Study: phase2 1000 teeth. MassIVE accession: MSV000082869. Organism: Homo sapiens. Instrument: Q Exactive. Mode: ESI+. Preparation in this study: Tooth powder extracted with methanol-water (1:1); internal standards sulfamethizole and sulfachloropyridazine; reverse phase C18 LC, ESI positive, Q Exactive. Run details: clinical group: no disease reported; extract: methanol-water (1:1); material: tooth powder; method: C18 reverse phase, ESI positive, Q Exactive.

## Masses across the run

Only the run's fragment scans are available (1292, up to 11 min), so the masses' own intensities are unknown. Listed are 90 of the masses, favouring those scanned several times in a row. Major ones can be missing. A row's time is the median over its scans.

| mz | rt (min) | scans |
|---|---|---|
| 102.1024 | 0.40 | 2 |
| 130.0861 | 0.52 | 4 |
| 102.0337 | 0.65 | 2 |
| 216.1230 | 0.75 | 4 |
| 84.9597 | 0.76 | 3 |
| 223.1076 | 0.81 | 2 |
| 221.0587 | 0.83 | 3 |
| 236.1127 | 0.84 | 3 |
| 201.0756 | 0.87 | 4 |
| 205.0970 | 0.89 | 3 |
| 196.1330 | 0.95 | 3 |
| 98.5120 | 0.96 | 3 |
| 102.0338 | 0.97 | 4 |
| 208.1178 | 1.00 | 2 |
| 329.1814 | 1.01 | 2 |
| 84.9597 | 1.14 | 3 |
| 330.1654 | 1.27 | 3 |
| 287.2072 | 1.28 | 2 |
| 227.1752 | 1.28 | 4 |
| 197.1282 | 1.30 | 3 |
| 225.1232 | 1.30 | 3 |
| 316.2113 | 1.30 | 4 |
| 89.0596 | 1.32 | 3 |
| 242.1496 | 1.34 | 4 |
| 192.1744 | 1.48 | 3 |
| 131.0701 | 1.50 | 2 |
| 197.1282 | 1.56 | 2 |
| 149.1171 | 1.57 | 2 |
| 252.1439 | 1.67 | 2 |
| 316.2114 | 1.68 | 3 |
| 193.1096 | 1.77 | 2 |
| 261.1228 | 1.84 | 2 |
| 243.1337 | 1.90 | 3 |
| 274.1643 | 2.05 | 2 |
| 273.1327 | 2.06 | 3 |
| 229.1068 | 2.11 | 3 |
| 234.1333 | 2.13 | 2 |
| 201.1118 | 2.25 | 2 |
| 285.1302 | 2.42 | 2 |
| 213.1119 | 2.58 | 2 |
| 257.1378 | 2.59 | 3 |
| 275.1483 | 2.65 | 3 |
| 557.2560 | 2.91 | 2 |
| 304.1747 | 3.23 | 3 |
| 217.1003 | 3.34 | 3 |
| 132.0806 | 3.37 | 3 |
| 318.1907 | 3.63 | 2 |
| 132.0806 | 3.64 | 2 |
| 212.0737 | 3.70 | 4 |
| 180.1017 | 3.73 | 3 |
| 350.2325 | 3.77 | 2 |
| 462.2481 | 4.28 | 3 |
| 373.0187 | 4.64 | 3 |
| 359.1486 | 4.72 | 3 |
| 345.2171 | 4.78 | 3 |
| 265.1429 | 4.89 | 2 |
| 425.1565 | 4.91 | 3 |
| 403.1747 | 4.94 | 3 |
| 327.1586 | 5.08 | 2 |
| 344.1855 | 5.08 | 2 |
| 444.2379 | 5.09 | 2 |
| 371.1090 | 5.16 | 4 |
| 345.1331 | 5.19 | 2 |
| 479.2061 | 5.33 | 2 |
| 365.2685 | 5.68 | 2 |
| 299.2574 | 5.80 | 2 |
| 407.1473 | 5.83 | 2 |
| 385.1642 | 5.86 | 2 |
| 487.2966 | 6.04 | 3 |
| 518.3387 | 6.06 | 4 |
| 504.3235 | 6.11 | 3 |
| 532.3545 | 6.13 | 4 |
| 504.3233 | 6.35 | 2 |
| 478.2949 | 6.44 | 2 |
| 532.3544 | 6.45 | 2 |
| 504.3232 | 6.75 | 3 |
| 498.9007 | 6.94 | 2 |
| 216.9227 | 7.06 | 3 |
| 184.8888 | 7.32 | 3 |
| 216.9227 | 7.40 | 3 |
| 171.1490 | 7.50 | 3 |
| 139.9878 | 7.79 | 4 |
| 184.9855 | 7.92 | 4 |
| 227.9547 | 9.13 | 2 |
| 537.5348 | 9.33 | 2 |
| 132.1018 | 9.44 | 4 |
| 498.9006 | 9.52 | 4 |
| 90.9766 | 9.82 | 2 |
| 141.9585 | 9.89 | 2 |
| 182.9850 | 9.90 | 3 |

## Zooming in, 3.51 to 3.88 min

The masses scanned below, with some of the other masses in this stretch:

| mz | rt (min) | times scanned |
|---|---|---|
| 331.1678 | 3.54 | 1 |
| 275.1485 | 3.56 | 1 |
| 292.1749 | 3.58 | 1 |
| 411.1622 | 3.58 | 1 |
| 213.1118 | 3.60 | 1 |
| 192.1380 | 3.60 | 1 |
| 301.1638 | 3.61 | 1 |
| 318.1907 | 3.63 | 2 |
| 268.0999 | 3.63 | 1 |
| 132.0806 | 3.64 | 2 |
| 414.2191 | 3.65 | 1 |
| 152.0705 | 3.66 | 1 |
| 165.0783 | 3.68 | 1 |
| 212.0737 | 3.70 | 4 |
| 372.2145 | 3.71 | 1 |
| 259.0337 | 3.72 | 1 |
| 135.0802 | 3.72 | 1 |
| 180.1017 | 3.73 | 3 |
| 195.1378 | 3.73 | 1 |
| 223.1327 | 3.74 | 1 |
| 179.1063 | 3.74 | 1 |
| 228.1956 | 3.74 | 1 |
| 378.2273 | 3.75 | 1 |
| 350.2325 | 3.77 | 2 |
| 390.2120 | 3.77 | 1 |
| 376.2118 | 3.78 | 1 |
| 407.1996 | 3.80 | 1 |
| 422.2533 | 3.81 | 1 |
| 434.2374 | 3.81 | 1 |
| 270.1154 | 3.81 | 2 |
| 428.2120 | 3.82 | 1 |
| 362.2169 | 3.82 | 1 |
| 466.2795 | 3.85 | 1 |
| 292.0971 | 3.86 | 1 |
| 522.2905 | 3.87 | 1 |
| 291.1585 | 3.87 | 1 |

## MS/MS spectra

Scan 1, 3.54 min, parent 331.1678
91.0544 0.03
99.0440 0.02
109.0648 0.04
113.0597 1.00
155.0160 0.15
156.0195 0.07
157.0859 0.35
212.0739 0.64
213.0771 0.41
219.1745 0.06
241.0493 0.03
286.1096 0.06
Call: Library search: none. No formula scored well. Fragments with one fitting formula: 157.0859 C8H13O3+, 113.0597 C6H9O2+.

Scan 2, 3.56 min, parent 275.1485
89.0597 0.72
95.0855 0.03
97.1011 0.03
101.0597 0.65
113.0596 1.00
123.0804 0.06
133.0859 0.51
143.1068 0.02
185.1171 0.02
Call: Composition C13H23O6+; not identified further. Estimated probability 0.94.
Assigned peaks: 133.0859: C6H13O3+ loss of C7H10O3 | 123.0804: C8H11O+ loss of C5H12O5 | 113.0596: C6H9O2+ loss of C7H14O4 | 101.0597: C5H9O2+ loss of C8H14O4 | 89.0597: C4H9O2+ loss of C9H14O4

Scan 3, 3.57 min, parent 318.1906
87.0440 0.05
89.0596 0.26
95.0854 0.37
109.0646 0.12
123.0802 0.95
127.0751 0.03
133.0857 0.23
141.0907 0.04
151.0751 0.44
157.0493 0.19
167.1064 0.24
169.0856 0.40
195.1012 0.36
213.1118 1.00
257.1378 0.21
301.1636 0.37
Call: C15H28NO6+; most likely C15H24O6 as [M+NH4]+. No structure assigned. Estimated probability 0.86.
Assigned peaks: 301.1636: C15H25O6+ loss of NH3 | 257.1378: C13H21O5+ loss of C2H7NO | 213.1118: C11H17O4+ loss of C4H11NO2 | 169.0856: C9H13O3+ loss of C6H15NO3 | 167.1064: C10H15O2+ loss of C5H13NO4 | 157.0493: C7H9O4+ loss of C8H19NO2 | 151.0751: C9H11O2+ | 133.0857: C6H13O3+ loss of C9H15NO3 | 123.0802: C8H11O+ loss of C7H17NO5 | 109.0646: C7H9O+ | 95.0854: C7H11+ | 89.0596: C4H9O2+ | 87.0440: C4H7O2+

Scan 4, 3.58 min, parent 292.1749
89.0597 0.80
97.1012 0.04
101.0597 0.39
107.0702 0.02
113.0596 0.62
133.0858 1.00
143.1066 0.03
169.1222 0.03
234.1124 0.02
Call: Ion formula probably C13H26NO6+. Estimated probability 0.76.
Assigned peaks: 133.0858: C6H13O3+ loss of C7H13NO3 | 113.0596: C6H9O2+ loss of C7H17NO4 | 101.0597: C5H9O2+ loss of C8H17NO4 | 89.0597: C4H9O2+

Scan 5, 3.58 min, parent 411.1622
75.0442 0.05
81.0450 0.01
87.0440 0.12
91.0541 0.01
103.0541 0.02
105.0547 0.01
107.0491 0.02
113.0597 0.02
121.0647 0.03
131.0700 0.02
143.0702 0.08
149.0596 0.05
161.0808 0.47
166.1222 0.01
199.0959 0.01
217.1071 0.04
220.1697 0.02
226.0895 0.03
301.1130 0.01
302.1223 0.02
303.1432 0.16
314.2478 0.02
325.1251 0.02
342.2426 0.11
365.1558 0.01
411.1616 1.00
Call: C18H28NaO9+; most likely C18H28O9 as [M+Na]+. No structure assigned. This ion alone may not settle the call. Estimated probability 0.71.
Assigned peaks: 411.1616: C18H28NaO9+ precursor | 325.1251: C14H22NaO7+ loss of C4H6O2 | 303.1432: C14H23O7+ loss of C4H5NaO2 | 217.1071: C10H17O5+ loss of C8H11NaO4 | 161.0808: C7H13O4+ | 149.0596: C9H9O2+ | 143.0702: C7H11O3+ | 131.0700: C6H11O3+ | 121.0647: C8H9O+ | 87.0440: C4H7O2+ | 75.0442: C3H7O2+

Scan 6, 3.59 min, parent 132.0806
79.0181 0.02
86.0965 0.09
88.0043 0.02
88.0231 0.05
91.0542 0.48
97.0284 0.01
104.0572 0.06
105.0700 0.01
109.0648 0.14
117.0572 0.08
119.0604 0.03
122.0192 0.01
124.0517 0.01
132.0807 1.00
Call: Composition C9H10N+; not identified further. Estimated probability 0.99.
Assigned peaks: 132.0807: C9H10N+ precursor | 117.0572: C8H7N+• | 91.0542: C7H7+ loss of C2H3N

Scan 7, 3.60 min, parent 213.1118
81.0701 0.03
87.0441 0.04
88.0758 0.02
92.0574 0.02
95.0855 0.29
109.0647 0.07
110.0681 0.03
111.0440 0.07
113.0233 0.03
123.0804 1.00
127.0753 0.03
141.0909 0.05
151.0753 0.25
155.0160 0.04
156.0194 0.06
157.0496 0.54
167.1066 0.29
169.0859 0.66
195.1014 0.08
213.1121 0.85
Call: Composition C11H17O4+; not identified further. Estimated probability 1.00.
Assigned peaks: 213.1121: C11H17O4+ precursor | 195.1014: C11H15O3+ loss of H2O | 169.0859: C9H13O3+ loss of C2H4O | 167.1066: C10H15O2+ loss of CH2O2 | 157.0496: C7H9O4+ loss of C4H8 | 151.0753: C9H11O2+ loss of C2H6O2 | 141.0909: C8H13O2+ loss of C3H4O2 | 123.0804: C8H11O+ loss of C3H6O3 | 111.0440: C6H7O2+ loss of C5H10O2 | 109.0647: C7H9O+ loss of C4H8O3 | 95.0855: C7H11+ loss of C4H6O4

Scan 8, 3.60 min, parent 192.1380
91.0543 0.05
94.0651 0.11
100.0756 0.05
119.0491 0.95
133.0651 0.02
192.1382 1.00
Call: DEET, CCN(CC)C(=O)c1cccc(C)c1; C12H17NO, [M+H]+. No standard was run. Estimated probability 0.92. Likely class: Benzene and substituted derivatives.
Candidates for C12H17NO [M+H]+, with the chance of each: 92% DEET, CCN(CC)C(=O)c1cccc(C)c1 | 8% something else
Assigned peaks: 192.1382: C12H18NO+ precursor | 119.0491: C8H7O+ from *C(=O)c1cccc(C)c1 | 100.0756: C5H10NO+ from *C(=O)N(CC)CC | 94.0651: C6H8N+ loss of C6H10O | 91.0543: C7H7+ from *c1cccc(C)c1

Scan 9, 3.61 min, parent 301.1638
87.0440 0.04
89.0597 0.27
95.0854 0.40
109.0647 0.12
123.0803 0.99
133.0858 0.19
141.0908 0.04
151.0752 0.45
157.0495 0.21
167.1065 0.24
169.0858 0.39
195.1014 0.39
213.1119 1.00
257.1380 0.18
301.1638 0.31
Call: Comes out with scan 3, and the two masses fit one molecule, C15H24O6, as [M+NH4]+ there and [M+H]+ here. That would make the ion C15H25O6+.
Assigned peaks: 301.1638: C15H25O6+ precursor | 257.1380: C13H21O5+ loss of C2H4O | 213.1119: C11H17O4+ loss of C4H8O2 | 195.1014: C11H15O3+ loss of C4H10O3 | 169.0858: C9H13O3+ loss of C6H12O3 | 167.1065: C10H15O2+ loss of C5H10O4 | 157.0495: C7H9O4+ loss of C8H16O2 | 151.0752: C9H11O2+ loss of C6H14O4 | 133.0858: C6H13O3+ loss of C9H12O3 | 123.0803: C8H11O+ loss of C7H14O5 | 109.0647: C7H9O+ loss of C8H16O5 | 95.0854: C7H11+ | 89.0597: C4H9O2+ | 87.0440: C4H7O2+

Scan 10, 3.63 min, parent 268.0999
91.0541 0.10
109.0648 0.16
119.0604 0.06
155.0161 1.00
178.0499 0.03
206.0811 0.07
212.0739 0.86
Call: Composition C13H18NO3S+; not identified further. Estimated probability 0.91.
Candidates for C13H17NO3S [M+H]+, with the chance of each: 40% N-(4-methylphenyl)sulfonyl-N-prop-2-enylpropanamide, C=CCN(C(=O)CC)S(=O)(=O)c1ccc(C)cc1 | 60% something else
Assigned peaks: 212.0739: C10H14NO2S+ loss of C3H4O | 206.0811: C11H12NO3+ loss of C2H6S | 155.0161: C7H7O2S+ loss of C6H11NO | 109.0648: C7H9O+ loss of C6H9NO2S | 91.0541: C7H7+ loss of C6H11NO3S

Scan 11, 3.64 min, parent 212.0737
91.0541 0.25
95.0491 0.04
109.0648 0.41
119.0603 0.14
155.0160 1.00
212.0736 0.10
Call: Composition C10H14NO2S+; not identified further. Estimated probability 0.99.
Assigned peaks: 212.0736: C10H14NO2S+ precursor | 155.0160: C7H7O2S+ loss of C3H7N | 109.0648: C7H9O+ loss of C3H5NOS | 91.0541: C7H7+ loss of C3H7NO2S

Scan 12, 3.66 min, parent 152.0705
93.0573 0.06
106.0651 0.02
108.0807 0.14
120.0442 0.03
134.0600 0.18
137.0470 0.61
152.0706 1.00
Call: Composition C8H10NO2+; not identified further. Possibly formed in the source. Estimated probability 1.00.
Assigned peaks: 152.0706: C8H10NO2+ precursor | 137.0470: C7H7NO2+• | 134.0600: C8H8NO+ loss of H2O | 120.0442: C7H6NO+ loss of CH4O | 108.0807: C7H10N+ loss of CO2

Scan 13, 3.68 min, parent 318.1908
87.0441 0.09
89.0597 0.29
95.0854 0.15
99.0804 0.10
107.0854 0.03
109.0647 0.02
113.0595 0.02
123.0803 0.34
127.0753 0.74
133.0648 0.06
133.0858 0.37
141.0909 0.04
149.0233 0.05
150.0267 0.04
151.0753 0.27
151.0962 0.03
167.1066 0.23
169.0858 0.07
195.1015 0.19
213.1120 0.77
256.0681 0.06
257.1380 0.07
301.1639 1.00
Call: C15H28NO6+; most likely C15H24O6 as [M+NH4]+. No structure assigned. Estimated probability 0.79.
Assigned peaks: 301.1639: C15H25O6+ loss of NH3 | 257.1380: C13H21O5+ loss of C2H7NO | 213.1120: C11H17O4+ loss of C4H11NO2 | 169.0858: C9H13O3+ loss of C6H15NO3 | 167.1066: C10H15O2+ loss of C5H13NO4 | 151.0753: C9H11O2+ | 149.0233: C8H5O3+ | 141.0909: C8H13O2+ loss of C7H15NO4 | 133.0858: C6H13O3+ loss of C9H15NO3 | 133.0648: C9H9O+ | 127.0753: C7H11O2+ loss of C8H17NO4 | 123.0803: C8H11O+ loss of C7H17NO5 | 99.0804: C6H11O+ | 95.0854: C7H11+ | 89.0597: C4H9O2+ | 87.0441: C4H7O2+

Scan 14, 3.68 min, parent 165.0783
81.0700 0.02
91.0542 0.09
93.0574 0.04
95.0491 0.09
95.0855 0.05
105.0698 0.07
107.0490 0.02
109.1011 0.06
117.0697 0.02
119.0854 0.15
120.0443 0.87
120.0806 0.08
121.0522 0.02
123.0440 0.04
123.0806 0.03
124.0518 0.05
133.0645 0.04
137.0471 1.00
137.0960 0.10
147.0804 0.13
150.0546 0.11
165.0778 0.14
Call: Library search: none. No formula scored well. Neutral losses: C2H4 to 137.0471. Fragments with one fitting formula: 120.0806 C8H10N+, 119.0854 C9H11+, 105.0698 C8H9+, 95.0491 C6H7O+, 91.0542 C7H7+.

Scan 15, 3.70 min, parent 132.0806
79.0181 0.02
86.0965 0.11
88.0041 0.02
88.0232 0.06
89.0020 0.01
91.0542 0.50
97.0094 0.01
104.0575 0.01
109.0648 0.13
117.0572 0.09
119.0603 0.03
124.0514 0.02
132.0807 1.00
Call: Composition C9H10N+; not identified further. Estimated probability 0.99.
Assigned peaks: 132.0807: C9H10N+ precursor | 117.0572: C8H7N+• | 91.0542: C7H7+ loss of C2H3N

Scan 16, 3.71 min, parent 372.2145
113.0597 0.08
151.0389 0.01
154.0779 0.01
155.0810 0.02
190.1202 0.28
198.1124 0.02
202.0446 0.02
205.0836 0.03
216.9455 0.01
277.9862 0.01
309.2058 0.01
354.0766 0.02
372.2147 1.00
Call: Ion formula probably C20H31NNaO4+. Estimated probability 0.79.
Assigned peaks: 372.2147: C20H31NNaO4+ precursor | 205.0836: C10H14NaO3+ loss of C10H17NO | 198.1124: C10H16NO3+ loss of C10H15NaO | 190.1202: C10H17NNaO+ loss of C10H14O3 | 151.0389: C8H7O3+ | 113.0597: C6H9O2+

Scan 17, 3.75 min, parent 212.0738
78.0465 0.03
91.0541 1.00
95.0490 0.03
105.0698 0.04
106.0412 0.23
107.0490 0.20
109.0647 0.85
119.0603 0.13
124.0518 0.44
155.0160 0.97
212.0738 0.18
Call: Composition C10H14NO2S+; not identified further. Estimated probability 0.99.
Assigned peaks: 212.0738: C10H14NO2S+ precursor | 155.0160: C7H7O2S+ loss of C3H7N | 124.0518: C7H8O2+• | 109.0647: C7H9O+ loss of C3H5NOS | 107.0490: C7H7O+ loss of C3H7NOS | 106.0412: C7H6O+• | 105.0698: C8H9+ loss of C2H5NO2S | 91.0541: C7H7+ loss of C3H7NO2S

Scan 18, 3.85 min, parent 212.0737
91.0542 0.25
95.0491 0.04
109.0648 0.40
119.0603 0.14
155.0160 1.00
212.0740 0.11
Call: Composition C10H14NO2S+; not identified further. Estimated probability 0.99.
Assigned peaks: 212.0740: C10H14NO2S+ precursor | 155.0160: C7H7O2S+ loss of C3H7N | 109.0648: C7H9O+ loss of C3H5NOS | 91.0542: C7H7+ loss of C3H7NO2S

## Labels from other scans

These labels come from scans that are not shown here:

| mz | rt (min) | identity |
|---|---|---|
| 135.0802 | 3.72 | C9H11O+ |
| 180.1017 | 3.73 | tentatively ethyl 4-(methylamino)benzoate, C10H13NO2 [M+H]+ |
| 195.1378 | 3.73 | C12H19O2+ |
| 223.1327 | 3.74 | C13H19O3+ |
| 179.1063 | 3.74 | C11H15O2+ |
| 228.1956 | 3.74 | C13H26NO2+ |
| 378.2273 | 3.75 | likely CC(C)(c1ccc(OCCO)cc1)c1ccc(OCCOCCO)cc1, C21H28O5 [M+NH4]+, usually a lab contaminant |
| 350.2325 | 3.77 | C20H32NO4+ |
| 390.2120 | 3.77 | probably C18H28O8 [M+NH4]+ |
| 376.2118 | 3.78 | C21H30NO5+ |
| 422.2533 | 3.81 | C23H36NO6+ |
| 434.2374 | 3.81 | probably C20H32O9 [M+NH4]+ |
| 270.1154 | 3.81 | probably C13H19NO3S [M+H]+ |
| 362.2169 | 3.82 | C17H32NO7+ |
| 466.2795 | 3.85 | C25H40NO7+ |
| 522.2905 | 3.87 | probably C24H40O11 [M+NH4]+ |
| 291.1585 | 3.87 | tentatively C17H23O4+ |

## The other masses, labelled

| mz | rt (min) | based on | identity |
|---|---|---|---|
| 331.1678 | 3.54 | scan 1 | unlabelled |
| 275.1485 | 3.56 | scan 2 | C13H23O6+ |
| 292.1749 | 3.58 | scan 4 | tentatively C13H26NO6+ |
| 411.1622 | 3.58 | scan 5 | probably C18H28O9 [M+Na]+ |
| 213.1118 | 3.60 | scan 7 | C11H17O4+ |
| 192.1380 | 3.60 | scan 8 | DEET, C12H17NO [M+H]+ |
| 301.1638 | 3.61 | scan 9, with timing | probably [M+H]+ of the molecule that gives 318.1907 (C15H24O6) |
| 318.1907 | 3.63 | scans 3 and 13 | probably C15H24O6 [M+NH4]+ |
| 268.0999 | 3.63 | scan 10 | C13H18NO3S+ |
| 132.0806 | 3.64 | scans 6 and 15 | C9H10N+ |
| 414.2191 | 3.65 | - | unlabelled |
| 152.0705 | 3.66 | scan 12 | C8H10NO2+ |
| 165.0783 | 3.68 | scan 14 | unlabelled |
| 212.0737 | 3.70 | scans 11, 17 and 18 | C10H14NO2S+ |
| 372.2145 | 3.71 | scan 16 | tentatively C20H31NNaO4+ |
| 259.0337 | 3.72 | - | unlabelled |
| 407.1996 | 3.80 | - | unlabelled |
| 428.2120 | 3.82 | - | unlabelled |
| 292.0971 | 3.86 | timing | probably [M+Na]+ of the molecule that gives 270.1154 (C13H19NO3S) |

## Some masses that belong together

- At 3.63 min, 2 masses probably come from one molecule, C15H24O6: 318.1907 [M+NH4]+ and 301.1638 [M+H]+.
- At 3.81 min, 2 masses probably come from one molecule, C13H19NO3S: 270.1154 [M+H]+ and 292.0971 [M+Na]+.